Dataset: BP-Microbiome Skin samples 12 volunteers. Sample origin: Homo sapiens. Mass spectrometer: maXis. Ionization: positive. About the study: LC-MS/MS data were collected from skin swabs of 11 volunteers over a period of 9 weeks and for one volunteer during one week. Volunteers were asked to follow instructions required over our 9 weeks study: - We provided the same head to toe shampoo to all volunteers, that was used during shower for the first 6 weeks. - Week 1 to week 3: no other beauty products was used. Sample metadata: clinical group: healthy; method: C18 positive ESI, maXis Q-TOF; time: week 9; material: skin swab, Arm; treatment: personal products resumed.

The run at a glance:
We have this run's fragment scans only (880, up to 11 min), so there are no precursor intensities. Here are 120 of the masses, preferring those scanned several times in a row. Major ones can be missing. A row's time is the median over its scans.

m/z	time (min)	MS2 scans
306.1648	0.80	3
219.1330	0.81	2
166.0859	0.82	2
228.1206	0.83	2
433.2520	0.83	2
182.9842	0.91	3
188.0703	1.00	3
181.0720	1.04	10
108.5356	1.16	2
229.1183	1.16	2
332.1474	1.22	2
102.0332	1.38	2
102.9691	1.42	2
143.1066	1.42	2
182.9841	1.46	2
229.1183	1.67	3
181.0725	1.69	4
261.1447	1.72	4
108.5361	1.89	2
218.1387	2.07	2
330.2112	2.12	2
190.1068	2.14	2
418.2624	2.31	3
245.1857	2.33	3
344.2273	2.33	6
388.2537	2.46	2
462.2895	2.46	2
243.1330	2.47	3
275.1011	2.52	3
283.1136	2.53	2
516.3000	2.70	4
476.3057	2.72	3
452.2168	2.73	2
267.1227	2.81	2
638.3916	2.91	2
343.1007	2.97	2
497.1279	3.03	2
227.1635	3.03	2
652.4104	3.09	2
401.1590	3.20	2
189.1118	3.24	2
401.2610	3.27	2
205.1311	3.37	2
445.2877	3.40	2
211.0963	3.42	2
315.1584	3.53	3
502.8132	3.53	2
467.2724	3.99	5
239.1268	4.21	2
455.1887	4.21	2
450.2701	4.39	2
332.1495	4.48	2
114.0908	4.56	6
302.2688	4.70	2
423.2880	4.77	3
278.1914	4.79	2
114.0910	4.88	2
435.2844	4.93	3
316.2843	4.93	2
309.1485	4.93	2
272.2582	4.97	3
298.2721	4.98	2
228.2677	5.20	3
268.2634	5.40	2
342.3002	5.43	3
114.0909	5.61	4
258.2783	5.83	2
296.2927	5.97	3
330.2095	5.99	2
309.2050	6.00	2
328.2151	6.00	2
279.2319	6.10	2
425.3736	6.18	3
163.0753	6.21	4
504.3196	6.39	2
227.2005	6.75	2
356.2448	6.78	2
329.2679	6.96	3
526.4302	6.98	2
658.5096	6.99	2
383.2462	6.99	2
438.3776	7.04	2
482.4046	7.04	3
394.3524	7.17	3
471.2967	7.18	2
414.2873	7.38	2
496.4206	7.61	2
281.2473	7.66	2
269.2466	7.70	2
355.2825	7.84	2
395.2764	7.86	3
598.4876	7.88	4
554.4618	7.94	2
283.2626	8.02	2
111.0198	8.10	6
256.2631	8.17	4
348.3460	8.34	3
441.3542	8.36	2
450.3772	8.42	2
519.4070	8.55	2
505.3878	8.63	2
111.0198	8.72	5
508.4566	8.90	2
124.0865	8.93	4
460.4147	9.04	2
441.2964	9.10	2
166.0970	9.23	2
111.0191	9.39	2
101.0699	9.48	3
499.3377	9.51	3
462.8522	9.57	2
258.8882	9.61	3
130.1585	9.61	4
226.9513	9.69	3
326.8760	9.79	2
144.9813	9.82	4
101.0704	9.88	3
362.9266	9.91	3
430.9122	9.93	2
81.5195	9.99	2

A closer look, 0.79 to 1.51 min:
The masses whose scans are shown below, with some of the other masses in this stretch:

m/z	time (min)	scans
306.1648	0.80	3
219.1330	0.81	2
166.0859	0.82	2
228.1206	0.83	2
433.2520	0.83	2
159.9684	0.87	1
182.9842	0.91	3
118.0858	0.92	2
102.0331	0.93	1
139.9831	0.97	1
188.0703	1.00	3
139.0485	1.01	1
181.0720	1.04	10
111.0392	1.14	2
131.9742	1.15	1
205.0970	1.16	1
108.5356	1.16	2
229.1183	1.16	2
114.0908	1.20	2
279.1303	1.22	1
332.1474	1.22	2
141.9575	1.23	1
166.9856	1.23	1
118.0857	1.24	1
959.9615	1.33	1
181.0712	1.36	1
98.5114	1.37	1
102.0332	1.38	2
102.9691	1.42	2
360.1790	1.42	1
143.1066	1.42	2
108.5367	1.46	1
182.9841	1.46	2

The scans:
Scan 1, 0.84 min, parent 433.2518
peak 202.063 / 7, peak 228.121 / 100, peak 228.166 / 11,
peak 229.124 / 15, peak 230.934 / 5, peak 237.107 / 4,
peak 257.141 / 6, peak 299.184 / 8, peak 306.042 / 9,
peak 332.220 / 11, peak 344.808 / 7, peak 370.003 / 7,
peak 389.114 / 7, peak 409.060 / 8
[2M+Na]+ of C9H19NO4; best candidate, uncertain: Dexpanthenol, CC(C)(CO)C(O)C(=O)NCCCO. Another ion of the same compound would help confirm this.

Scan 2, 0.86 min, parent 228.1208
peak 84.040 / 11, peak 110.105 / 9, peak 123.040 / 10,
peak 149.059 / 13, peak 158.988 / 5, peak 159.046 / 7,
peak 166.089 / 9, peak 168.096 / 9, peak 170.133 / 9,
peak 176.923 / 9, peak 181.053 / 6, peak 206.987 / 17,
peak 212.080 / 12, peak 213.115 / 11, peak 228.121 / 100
Comes out with scan 1, and the two masses fit one molecule, C9H19NO4, as [2M+Na]+ there and [M+Na]+ here. That would make the ion C9H19NNaO4+.

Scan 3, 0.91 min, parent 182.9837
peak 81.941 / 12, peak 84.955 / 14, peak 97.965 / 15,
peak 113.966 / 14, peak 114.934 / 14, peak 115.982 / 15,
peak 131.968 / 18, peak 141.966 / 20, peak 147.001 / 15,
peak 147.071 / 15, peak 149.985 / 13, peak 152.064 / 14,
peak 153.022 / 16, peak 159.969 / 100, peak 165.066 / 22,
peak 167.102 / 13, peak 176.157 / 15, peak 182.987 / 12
Likely inorganic or metal-containing ion. This scan alone may not settle the call.

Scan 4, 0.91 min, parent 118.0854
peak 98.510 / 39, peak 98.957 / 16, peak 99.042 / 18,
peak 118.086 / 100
Best ion formula, uncertain: C5H12NO2+.

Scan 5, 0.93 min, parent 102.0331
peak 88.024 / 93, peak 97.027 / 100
Best ion formula, uncertain: C7H4N+. May be an in-source fragment. Much of the strong signal is not assigned to this ion.

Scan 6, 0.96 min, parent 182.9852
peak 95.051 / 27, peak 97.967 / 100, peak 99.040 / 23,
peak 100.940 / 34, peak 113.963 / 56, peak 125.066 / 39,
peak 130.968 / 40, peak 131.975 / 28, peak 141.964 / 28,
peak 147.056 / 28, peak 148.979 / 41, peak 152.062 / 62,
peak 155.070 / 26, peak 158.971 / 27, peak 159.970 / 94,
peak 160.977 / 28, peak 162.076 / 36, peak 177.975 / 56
Likely inorganic or metal-containing ion. This scan alone may not settle the call.

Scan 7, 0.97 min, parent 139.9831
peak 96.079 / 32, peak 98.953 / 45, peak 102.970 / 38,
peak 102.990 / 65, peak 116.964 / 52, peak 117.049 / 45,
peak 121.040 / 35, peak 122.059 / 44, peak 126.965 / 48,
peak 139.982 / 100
Likely inorganic or metal-containing ion. This scan alone may not settle the call.

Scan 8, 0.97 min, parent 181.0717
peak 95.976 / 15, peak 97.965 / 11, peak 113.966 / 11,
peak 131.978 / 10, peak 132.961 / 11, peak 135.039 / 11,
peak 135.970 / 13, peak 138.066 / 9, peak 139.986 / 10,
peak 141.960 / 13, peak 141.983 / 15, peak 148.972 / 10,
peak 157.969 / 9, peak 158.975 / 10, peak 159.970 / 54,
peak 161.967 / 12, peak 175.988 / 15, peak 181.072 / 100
Best ion formula, uncertain: C7H9N4O2+. The call may need more than this one scan. Much of the strong signal is not assigned to this ion.

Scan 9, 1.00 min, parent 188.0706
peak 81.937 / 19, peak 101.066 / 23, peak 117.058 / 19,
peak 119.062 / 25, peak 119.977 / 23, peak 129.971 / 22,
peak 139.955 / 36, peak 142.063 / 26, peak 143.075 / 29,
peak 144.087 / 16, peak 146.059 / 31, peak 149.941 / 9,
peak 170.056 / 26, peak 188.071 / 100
Composition C11H10NO2+; not identified further. Much of the strong signal is not assigned to this ion.

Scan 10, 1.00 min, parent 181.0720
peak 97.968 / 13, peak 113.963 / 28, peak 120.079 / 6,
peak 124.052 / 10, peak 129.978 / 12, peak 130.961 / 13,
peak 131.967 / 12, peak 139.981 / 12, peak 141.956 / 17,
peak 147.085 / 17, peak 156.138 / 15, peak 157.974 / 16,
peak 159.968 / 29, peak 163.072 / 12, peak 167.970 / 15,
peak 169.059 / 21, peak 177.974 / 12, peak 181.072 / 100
Best ion formula, uncertain: C7H9N4O2+. The call may need more than this one scan. Much of the strong signal is not assigned to this ion.

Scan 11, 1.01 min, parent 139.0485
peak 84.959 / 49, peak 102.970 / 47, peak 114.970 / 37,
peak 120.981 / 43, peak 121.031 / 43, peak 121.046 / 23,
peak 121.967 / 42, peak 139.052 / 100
Likely inorganic or metal-containing ion. This scan alone may not settle the call.

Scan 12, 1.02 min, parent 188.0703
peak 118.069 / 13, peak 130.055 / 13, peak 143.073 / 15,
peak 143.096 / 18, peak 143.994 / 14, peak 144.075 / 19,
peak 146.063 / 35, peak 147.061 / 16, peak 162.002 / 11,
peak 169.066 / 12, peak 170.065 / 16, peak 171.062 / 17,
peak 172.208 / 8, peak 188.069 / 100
Composition C11H10NO2+; not identified further. Much of the strong signal is not assigned to this ion.

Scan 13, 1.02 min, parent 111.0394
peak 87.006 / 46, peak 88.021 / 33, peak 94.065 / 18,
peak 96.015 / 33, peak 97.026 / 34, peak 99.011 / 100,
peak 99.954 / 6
Unassigned.

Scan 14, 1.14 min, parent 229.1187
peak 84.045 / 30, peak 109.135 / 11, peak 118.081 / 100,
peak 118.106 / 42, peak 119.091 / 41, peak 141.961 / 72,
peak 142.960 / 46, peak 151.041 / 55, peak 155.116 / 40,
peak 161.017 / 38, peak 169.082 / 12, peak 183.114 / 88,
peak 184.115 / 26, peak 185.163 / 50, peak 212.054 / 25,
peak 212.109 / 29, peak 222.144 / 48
Precursor loses CH2O2 to 183.114. By mass alone: 84.045 C4H6NO+.

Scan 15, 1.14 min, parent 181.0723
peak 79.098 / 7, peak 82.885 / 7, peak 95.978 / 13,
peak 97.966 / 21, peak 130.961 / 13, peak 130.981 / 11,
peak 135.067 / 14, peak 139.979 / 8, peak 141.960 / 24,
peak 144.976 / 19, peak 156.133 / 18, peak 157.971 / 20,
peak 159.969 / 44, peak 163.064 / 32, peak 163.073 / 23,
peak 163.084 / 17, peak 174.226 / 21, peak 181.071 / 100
Likely inorganic or metal-containing ion. This scan alone may not settle the call.

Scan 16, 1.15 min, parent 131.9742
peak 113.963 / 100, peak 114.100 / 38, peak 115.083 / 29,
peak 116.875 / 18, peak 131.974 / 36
Likely inorganic or metal-containing ion. This scan alone may not settle the call.

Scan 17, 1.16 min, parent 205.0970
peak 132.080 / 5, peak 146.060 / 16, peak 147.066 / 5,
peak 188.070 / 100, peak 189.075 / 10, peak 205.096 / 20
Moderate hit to Tryptophan, NC(Cc1c[nH]c2ccccc12)C(=O)O; C11H12N2O2 as [M+H]+. The formula is firmer than the structure. Ambiguous: O=C(O)CNCc1c[nH]c2ccccc12 fits too. (Indoles and derivatives).
Assigned peaks: m/z 205.096 C11H13N2O2+ (precursor) | m/z 188.070 C11H10NO2+ loss of NH3 | m/z 146.060 C9H8NO+ loss of C2H5NO | m/z 132.080 C9H10N+ loss of C2H3NO2

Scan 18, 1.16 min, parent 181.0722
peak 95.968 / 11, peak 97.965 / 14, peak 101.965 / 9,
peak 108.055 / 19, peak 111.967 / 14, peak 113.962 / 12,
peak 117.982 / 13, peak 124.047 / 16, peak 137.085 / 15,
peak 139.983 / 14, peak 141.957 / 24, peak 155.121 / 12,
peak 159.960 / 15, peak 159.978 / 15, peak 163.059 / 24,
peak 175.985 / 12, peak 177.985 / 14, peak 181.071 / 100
Best ion formula, uncertain: C7H9N4O2+. The call may need more than this one scan. Much of the strong signal is not assigned to this ion.

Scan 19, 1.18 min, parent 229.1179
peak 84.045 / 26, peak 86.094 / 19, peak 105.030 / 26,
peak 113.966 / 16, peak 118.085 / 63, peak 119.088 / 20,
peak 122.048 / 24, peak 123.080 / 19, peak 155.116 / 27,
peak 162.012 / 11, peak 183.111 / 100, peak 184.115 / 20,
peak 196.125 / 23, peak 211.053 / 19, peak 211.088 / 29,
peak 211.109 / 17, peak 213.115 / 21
Precursor loses C2H2O3 to 155.116. By mass alone: 118.085 C5H12NO2+, 84.045 C4H6NO+.

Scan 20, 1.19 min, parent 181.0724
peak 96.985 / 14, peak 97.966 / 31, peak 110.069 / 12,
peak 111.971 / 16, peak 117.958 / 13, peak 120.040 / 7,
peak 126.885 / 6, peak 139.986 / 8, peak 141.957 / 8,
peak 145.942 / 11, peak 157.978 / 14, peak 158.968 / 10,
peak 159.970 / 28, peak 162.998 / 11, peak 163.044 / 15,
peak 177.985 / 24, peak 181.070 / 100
Likely inorganic or metal-containing ion. This scan alone may not settle the call.

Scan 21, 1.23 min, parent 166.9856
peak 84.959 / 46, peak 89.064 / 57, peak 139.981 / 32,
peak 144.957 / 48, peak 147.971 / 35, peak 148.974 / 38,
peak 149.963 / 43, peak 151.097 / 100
Likely inorganic or metal-containing ion. This scan alone may not settle the call.

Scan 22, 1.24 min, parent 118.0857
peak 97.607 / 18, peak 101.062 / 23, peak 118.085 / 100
Best ion formula, uncertain: C5H12NO2+. This scan alone may not settle the call.

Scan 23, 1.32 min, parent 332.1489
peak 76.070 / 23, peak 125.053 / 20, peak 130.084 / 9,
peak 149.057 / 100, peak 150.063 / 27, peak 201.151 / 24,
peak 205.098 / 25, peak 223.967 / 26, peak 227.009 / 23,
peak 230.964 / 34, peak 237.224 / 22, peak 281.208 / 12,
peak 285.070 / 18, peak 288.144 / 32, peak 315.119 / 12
Best ion formula, uncertain: C18H22NO5+. This scan alone may not settle the call. Much of the strong signal is not assigned to this ion.

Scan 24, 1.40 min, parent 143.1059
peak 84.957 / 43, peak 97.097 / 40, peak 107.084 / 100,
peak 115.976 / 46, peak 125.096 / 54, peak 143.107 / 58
C8H15O2+; most likely C8H14O2 as [M+H]+. No structure assigned.
Structure candidates for C8H14O2 [M+H]+, most likely first: gamma-Octanolactone, CCCCC1CCC(=O)O1 (37%) | 3-ethenyl-2,2-dimethyloxolan-3-ol, C=CC1(O)CCOC1(C)C (4%) | 4-hydroxy-2,3-dimethylcyclohexan-1-one, CC1C(=O)CCC(O)C1C (4%) | something else (55%)
Assigned peaks: m/z 143.107 C8H15O2+ (precursor) | m/z 125.096 C8H13O+ loss of H2O | m/z 107.084 C8H11+ loss of 2 H2O

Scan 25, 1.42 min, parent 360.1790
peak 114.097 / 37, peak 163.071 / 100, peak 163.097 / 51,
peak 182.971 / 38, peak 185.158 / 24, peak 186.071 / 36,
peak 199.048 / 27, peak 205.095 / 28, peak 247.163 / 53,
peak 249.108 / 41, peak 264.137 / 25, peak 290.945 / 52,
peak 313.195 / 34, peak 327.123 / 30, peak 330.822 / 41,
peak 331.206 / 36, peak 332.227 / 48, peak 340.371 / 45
Best ion formula, uncertain: C20H26NO5+. This scan alone may not settle the call. Much of the strong signal is not assigned to this ion.

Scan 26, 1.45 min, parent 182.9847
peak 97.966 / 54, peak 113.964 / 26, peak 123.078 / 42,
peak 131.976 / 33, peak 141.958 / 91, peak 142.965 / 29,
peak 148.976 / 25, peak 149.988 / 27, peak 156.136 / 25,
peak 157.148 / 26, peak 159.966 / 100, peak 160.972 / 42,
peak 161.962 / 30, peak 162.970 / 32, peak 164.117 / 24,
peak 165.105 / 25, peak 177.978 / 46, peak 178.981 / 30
Likely inorganic or metal-containing ion. This scan alone may not settle the call.

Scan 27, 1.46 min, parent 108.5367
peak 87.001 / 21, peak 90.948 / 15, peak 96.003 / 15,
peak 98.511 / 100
Likely inorganic or metal-containing ion. This scan alone may not settle the call.

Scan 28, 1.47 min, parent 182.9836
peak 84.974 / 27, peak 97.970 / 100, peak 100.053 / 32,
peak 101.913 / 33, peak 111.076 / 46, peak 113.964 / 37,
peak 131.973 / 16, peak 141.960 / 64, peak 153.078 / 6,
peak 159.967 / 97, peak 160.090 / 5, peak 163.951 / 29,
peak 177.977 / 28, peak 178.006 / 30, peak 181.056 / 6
Likely inorganic or metal-containing ion. This scan alone may not settle the call.

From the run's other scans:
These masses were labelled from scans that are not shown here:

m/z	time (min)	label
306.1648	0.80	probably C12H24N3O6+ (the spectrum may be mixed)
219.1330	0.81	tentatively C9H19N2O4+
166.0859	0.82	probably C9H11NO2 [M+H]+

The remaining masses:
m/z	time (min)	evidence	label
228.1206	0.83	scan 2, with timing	probably [M+Na]+ of the molecule that gives 433.2520 (tentatively Dexpanthenol)
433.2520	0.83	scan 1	tentatively Dexpanthenol, C9H19NO4 [2M+Na]+
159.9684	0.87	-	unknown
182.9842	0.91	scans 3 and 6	probably an inorganic or metal-containing ion
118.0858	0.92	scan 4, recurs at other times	tentatively C5H12NO2+ (perhaps background, or a peak's tail)
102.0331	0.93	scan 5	tentatively C7H4N+ (the spectrum may be mixed)
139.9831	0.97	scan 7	probably an inorganic or metal-containing ion
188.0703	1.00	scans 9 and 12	probably C11H10NO2+ (the spectrum may be mixed)
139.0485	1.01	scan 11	probably an inorganic or metal-containing ion
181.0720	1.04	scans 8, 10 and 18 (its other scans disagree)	tentatively C7H9N4O2+ (the spectrum may be mixed)
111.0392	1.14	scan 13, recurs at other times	unknown (perhaps background, or a peak's tail)
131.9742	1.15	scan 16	probably an inorganic or metal-containing ion
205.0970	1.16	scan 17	tentatively Tryptophan or an isomer, C11H12N2O2 [M+H]+
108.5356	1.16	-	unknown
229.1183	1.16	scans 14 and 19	unknown
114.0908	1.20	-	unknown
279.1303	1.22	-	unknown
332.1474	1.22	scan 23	tentatively C18H22NO5+ (the spectrum may be mixed)
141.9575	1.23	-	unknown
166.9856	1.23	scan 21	probably an inorganic or metal-containing ion
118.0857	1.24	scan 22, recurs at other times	tentatively C5H12NO2+ (perhaps background, or a peak's tail)
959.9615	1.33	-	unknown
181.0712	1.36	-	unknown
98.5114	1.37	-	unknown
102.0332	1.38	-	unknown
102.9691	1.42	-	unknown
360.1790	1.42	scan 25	tentatively C20H26NO5+ (the spectrum may be mixed)
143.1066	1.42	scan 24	probably C8H14O2 [M+H]+
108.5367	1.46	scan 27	probably an inorganic or metal-containing ion
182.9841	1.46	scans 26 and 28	probably an inorganic or metal-containing ion

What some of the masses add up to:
- At 0.83 min, 2 masses probably come from one molecule, tentatively Dexpanthenol (C9H19NO4): 433.2520 [2M+Na]+ and 228.1206 [M+Na]+.